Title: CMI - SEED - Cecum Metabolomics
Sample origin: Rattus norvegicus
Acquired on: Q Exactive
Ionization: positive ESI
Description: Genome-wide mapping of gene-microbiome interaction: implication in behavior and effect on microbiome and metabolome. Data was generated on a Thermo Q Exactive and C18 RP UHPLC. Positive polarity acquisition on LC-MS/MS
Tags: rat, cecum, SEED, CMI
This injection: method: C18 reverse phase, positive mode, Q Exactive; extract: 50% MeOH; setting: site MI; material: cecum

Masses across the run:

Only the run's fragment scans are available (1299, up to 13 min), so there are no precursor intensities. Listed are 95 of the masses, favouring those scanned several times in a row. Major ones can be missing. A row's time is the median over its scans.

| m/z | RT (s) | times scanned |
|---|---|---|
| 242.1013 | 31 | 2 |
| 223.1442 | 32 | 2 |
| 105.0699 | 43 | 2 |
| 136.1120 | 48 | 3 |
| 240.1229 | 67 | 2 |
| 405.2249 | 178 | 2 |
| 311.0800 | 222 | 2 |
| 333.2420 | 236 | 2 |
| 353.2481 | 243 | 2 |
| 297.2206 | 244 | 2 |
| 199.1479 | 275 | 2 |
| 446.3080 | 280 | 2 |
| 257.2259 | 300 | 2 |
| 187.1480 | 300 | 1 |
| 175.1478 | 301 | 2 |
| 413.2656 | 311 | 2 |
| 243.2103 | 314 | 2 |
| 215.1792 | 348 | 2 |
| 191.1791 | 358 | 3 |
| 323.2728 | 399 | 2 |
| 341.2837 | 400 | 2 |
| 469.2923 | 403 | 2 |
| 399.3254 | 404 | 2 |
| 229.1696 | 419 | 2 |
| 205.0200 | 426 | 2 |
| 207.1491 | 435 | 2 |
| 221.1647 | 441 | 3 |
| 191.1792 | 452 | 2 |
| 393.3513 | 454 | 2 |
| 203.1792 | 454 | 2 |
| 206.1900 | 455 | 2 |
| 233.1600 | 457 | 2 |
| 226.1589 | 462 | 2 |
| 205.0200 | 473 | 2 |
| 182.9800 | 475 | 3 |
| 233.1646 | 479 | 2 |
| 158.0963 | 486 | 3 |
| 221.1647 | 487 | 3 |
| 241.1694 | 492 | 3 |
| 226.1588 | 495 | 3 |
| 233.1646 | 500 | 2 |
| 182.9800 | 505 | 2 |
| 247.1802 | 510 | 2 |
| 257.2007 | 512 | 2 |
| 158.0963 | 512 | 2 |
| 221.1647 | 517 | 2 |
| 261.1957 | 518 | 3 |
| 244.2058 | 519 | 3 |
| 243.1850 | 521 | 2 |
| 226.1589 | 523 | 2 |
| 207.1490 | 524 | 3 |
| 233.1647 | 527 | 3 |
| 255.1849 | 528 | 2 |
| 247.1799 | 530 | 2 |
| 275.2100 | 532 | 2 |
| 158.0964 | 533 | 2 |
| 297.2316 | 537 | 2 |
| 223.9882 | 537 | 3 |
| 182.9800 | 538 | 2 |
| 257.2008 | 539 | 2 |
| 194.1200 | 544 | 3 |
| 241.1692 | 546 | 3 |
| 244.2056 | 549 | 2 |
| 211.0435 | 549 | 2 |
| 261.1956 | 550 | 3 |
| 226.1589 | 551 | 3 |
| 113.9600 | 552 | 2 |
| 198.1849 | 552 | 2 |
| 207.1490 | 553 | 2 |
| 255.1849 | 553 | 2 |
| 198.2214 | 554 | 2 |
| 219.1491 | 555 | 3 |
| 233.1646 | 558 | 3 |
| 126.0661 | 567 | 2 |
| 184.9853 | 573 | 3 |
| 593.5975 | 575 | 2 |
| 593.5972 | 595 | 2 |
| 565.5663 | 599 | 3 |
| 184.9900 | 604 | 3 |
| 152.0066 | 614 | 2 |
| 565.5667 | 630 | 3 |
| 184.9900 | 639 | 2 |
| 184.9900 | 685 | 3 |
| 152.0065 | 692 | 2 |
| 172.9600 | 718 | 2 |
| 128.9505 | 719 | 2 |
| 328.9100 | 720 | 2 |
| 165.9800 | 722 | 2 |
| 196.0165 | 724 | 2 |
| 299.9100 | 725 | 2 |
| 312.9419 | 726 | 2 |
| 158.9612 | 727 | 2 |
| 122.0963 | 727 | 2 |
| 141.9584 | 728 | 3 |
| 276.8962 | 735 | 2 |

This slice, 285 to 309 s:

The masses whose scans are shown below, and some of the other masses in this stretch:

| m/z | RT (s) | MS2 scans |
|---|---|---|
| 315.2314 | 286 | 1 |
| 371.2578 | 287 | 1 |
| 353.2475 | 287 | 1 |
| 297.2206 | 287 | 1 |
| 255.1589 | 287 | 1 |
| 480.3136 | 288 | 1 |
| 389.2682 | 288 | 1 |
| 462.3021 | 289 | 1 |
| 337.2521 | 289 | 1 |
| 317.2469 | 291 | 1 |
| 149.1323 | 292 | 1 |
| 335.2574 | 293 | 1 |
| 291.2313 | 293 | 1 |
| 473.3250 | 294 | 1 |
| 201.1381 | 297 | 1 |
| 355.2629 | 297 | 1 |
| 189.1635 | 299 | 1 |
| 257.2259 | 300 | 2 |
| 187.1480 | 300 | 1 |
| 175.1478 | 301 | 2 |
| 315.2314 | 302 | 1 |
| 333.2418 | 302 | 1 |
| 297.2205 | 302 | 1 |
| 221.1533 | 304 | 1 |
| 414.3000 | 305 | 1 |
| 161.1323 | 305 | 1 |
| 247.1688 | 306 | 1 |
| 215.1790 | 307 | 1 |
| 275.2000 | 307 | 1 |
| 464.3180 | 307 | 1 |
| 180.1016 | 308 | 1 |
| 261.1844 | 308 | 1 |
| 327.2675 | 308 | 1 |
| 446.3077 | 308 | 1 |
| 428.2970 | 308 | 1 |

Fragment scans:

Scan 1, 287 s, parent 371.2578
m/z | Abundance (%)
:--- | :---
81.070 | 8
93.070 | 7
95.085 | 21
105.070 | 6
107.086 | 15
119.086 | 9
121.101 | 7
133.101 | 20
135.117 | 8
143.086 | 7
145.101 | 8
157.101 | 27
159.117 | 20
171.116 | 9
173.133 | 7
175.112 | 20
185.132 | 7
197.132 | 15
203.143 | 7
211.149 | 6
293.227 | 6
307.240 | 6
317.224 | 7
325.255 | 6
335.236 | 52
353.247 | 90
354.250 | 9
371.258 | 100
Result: The ion is C24H35O3+. (p = 1.00) Likely class: Steroids and steroid derivatives.

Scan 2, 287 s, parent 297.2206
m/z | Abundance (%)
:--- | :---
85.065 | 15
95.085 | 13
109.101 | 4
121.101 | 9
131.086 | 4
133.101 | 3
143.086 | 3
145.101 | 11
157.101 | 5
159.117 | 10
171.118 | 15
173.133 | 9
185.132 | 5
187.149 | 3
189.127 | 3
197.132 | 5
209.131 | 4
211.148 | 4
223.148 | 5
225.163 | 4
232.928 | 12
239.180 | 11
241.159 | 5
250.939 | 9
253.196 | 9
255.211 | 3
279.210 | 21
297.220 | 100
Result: The ion is C21H29O+. (p = 0.96)

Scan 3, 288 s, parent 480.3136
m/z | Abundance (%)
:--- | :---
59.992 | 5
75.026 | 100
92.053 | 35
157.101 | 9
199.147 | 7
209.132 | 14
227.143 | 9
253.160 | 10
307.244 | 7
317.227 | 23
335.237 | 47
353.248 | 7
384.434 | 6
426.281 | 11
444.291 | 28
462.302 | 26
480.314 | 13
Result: The ion is C27H46NO4S+. (p = 1.00) Likely class: Steroids and steroid derivatives.

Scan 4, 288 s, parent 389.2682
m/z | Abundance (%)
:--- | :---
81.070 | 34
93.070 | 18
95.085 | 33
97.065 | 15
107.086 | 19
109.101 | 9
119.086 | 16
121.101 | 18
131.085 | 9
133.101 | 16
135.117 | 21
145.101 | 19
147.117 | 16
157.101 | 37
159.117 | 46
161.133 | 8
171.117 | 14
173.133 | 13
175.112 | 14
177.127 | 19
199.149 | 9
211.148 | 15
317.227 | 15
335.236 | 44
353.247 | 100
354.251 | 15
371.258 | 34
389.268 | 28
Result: The ion is C24H37O4+. (p = 1.00) Likely class: Steroids and steroid derivatives.

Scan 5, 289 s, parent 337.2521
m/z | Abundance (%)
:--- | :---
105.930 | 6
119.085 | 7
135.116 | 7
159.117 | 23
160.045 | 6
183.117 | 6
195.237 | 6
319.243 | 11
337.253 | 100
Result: Tentative composition C24H33O+. (p = 0.74)

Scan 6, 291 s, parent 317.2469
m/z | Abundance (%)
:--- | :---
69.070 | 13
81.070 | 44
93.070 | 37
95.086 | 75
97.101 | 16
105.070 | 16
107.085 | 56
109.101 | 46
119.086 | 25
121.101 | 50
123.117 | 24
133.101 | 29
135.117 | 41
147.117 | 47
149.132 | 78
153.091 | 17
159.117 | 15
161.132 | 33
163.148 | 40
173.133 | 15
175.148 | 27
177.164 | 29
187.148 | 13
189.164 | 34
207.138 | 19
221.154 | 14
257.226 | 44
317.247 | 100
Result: Level 3: related to the [M+H-2H2O]+ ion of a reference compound, CC(CC(=O)O)C1CCC2C3CC(O)C4CC(O)CCC4(C)C3CCC12C, with -C2H2 (-26.0157 Da). That gives C21H33O2+. The formula is firmer than the structure.

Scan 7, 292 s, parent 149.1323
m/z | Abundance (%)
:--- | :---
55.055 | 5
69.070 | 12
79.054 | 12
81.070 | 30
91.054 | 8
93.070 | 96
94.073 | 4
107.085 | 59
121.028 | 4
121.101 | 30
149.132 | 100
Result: The ion is C11H17+. (p = 1.00)

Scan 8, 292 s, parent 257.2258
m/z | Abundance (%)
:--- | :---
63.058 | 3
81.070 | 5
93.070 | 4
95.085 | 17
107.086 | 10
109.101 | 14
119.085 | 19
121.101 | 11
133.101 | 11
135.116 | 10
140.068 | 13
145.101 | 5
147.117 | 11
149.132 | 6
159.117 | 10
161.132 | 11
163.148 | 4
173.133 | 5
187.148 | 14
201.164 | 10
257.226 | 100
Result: The ion is C19H29+. (p = 1.00)

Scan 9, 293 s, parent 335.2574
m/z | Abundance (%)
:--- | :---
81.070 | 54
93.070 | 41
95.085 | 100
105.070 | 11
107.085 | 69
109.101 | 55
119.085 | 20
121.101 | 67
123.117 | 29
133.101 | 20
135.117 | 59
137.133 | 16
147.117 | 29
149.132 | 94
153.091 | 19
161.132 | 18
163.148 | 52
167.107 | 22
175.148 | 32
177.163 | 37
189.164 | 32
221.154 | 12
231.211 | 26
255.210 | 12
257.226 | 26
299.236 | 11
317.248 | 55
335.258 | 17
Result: The ion is C21H35O3+. (p = 1.00)

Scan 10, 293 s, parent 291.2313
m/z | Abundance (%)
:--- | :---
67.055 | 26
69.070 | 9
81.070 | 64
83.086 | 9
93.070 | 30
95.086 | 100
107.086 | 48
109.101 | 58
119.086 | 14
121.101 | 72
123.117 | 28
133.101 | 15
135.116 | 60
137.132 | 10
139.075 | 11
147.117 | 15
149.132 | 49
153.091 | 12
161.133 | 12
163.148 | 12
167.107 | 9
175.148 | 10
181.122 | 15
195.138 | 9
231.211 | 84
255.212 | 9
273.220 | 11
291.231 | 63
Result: The ion is C19H31O2+. (p = 0.99).
Possible structures (probability):
- CC12CCC3C(CCC4CCCCC43C)C1CC(=O)OC2 as [M+H]+: 0.24
- CC1(O)CCC2C(CCC3CCCCC32C)C1CCC(=O)O as [M+H-H2O]+: 0.03
- other: 0.73

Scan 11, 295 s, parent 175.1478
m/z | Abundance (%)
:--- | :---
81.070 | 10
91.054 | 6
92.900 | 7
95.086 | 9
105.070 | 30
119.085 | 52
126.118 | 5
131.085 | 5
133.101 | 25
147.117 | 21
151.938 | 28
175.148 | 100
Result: The ion is C13H19+. (p = 1.00)

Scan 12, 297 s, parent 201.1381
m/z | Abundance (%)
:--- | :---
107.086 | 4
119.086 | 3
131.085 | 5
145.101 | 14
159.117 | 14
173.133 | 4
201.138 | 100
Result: C13H17N2+; most likely C13H16N2 as [M+H]+. No structure assigned. (p = 0.88)

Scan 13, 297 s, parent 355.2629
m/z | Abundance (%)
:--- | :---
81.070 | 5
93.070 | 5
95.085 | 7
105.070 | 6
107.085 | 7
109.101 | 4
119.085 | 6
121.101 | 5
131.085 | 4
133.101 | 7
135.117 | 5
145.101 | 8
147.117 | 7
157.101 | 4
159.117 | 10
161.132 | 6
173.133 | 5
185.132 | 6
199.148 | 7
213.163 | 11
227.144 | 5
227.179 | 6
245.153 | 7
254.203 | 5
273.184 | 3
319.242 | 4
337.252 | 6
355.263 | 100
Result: The ion is C24H35O2+. (p = 1.00) Likely class: Steroids and steroid derivatives.

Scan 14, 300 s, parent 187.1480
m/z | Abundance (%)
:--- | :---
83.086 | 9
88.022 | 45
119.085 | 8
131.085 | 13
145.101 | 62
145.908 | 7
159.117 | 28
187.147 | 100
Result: The ion is C14H19+. (p = 1.00)

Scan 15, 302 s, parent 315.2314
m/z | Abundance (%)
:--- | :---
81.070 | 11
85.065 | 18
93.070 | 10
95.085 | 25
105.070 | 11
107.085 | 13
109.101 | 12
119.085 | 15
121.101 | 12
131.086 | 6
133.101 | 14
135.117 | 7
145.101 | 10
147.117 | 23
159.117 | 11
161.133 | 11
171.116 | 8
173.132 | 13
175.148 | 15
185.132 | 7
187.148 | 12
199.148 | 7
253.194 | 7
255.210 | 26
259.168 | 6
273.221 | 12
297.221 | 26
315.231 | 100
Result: The ion is C21H31O2+. (p = 1.00) Likely class: Steroids and steroid derivatives.

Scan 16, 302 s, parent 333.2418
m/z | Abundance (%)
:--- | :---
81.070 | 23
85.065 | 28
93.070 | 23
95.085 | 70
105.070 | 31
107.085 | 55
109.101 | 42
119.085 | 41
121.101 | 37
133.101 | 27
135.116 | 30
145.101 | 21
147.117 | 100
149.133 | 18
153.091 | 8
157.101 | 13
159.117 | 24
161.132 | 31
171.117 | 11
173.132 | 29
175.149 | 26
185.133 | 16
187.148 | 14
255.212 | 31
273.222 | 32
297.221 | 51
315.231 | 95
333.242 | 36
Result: C21H33O3+; most likely C21H32O3 as [M+H]+. No structure assigned. (p = 0.87).
Possible structures for C21H32O3 [M+H]+ (probability):
- Alfaxalone, CC(=O)C1CCC2C3CCC4CC(O)CCC4(C)C3C(=O)CC12C: 0.24
- CC(=O)C1CCC2C3CCC4CCC(O)CC4(C)C3C(=O)CC12C: 0.06
- CC(=O)C1CCC2C3CCC4CCCC(O)C4(C)C3C(=O)CC12C: 0.05
- CC(=O)C1CCC2C3CCC4CC(O)C(=O)CC4(C)C3CCC12C: 0.05
- CC(=O)C1CCC2(C)C(CCC3C4CCC(=O)OC4(C)CCC32)C1 (in silico): 0.03
- other: 0.57

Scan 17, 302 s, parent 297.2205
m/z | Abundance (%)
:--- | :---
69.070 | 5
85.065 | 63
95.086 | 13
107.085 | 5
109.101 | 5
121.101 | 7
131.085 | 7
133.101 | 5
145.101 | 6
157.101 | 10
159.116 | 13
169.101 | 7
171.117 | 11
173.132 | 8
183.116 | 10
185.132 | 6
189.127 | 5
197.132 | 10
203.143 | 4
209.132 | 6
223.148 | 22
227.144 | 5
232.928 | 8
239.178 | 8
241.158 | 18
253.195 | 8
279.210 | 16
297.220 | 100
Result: Comes out with scan 16, and the two masses fit one molecule, C21H32O3, as [M+H]+ there and [M+H-2H2O]+ here. The ion is then C21H29O+.

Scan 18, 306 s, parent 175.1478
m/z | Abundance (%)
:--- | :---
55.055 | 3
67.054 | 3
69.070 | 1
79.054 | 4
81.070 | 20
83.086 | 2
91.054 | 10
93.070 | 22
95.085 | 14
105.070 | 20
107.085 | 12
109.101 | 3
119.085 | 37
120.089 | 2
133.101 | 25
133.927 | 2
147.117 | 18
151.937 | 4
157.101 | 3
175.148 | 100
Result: The ion is C13H19+. (p = 1.00)

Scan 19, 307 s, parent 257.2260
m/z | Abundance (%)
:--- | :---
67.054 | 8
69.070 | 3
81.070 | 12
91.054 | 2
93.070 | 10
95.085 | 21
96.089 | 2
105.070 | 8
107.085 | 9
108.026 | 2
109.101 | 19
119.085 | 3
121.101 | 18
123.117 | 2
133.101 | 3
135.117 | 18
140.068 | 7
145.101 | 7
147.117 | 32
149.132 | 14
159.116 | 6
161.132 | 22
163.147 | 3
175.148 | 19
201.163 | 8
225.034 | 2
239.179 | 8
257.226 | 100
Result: The ion is C19H29+. (p = 1.00). Likely class: Steroids and steroid derivatives.
Possible structures (probability):
- Androstane-3,17-diol, CC12CCC3C(CCC4CC(O)CCC43C)C1CCC2O as [M+H-2H2O]+: 0.17
- CC12CCCC1C1CC=C3CC(O)CCC3(C)C1CC2 as [M+H-H2O]+: 0.09
- CC12CCCC=C1CCC1C2CCC2(C)C(O)CCC12 as [M+H-H2O]+: 0.09
- other: 0.65

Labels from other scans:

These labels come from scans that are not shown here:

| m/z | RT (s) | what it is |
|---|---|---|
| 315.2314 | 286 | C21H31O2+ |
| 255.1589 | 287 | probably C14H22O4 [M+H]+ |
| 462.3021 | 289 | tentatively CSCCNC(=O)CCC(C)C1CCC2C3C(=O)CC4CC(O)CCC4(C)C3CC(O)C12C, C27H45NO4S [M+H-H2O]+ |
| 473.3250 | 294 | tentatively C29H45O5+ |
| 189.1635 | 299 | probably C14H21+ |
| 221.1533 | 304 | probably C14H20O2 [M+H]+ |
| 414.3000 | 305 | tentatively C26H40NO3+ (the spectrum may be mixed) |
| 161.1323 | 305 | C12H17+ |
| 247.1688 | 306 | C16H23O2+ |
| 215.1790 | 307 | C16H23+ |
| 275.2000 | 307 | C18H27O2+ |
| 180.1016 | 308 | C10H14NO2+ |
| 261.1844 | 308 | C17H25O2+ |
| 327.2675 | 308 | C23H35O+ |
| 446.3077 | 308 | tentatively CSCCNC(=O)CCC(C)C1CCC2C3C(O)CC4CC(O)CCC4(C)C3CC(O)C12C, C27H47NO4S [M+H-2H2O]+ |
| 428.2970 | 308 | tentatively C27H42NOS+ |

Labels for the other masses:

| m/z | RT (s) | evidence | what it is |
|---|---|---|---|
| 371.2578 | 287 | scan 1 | C24H35O3+ |
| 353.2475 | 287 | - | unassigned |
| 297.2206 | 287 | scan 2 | C21H29O+ |
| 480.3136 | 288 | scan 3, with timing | probably [M+H]+ of the molecule that gives 462.3021 (C27H45NO4S) |
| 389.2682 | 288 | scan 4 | C24H37O4+ |
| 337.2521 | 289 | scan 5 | tentatively C24H33O+ |
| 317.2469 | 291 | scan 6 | C21H33O2+ |
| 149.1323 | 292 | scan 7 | C11H17+ |
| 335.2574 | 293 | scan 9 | C21H35O3+ |
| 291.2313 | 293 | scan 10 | C19H31O2+ |
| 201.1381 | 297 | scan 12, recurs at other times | probably C13H16N2 [M+H]+ (perhaps background, or a peak's tail) |
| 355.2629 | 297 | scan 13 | C24H35O2+ |
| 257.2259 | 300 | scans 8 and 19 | C19H29+ |
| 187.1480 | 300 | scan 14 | C14H19+ |
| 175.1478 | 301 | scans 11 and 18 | C13H19+ |
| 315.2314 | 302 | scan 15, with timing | probably [M+H-H2O]+ of the molecule that gives 333.2418 (C21H32O3) |
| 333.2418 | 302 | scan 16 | probably C21H32O3 [M+H]+ |
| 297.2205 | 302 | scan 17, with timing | probably [M+H-2H2O]+ of the molecule that gives 333.2418 (C21H32O3) |
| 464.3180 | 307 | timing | probably [M+H-H2O]+ of the molecule that gives 446.3077 (C27H47NO4S) |

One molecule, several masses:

- At 289 s, 2 masses probably come from one molecule, tentatively CSCCNC(=O)CCC(C)C1CCC2C3C(=O)CC4CC(O)CCC4(C)C3CC(O)C12C (C27H45NO4S): 462.3021 [M+H-H2O]+ and 480.3136 [M+H]+.
- At 302 s, 3 masses probably come from one molecule, C21H32O3: 333.2418 [M+H]+, 315.2314 [M+H-H2O]+ and 297.2205 [M+H-2H2O]+.
- At 308 s, 2 masses probably come from one molecule, tentatively CSCCNC(=O)CCC(C)C1CCC2C3C(O)CC4CC(O)CCC4(C)C3CC(O)C12C (C27H47NO4S): 446.3077 [M+H-2H2O]+ and 464.3180 [M+H-H2O]+.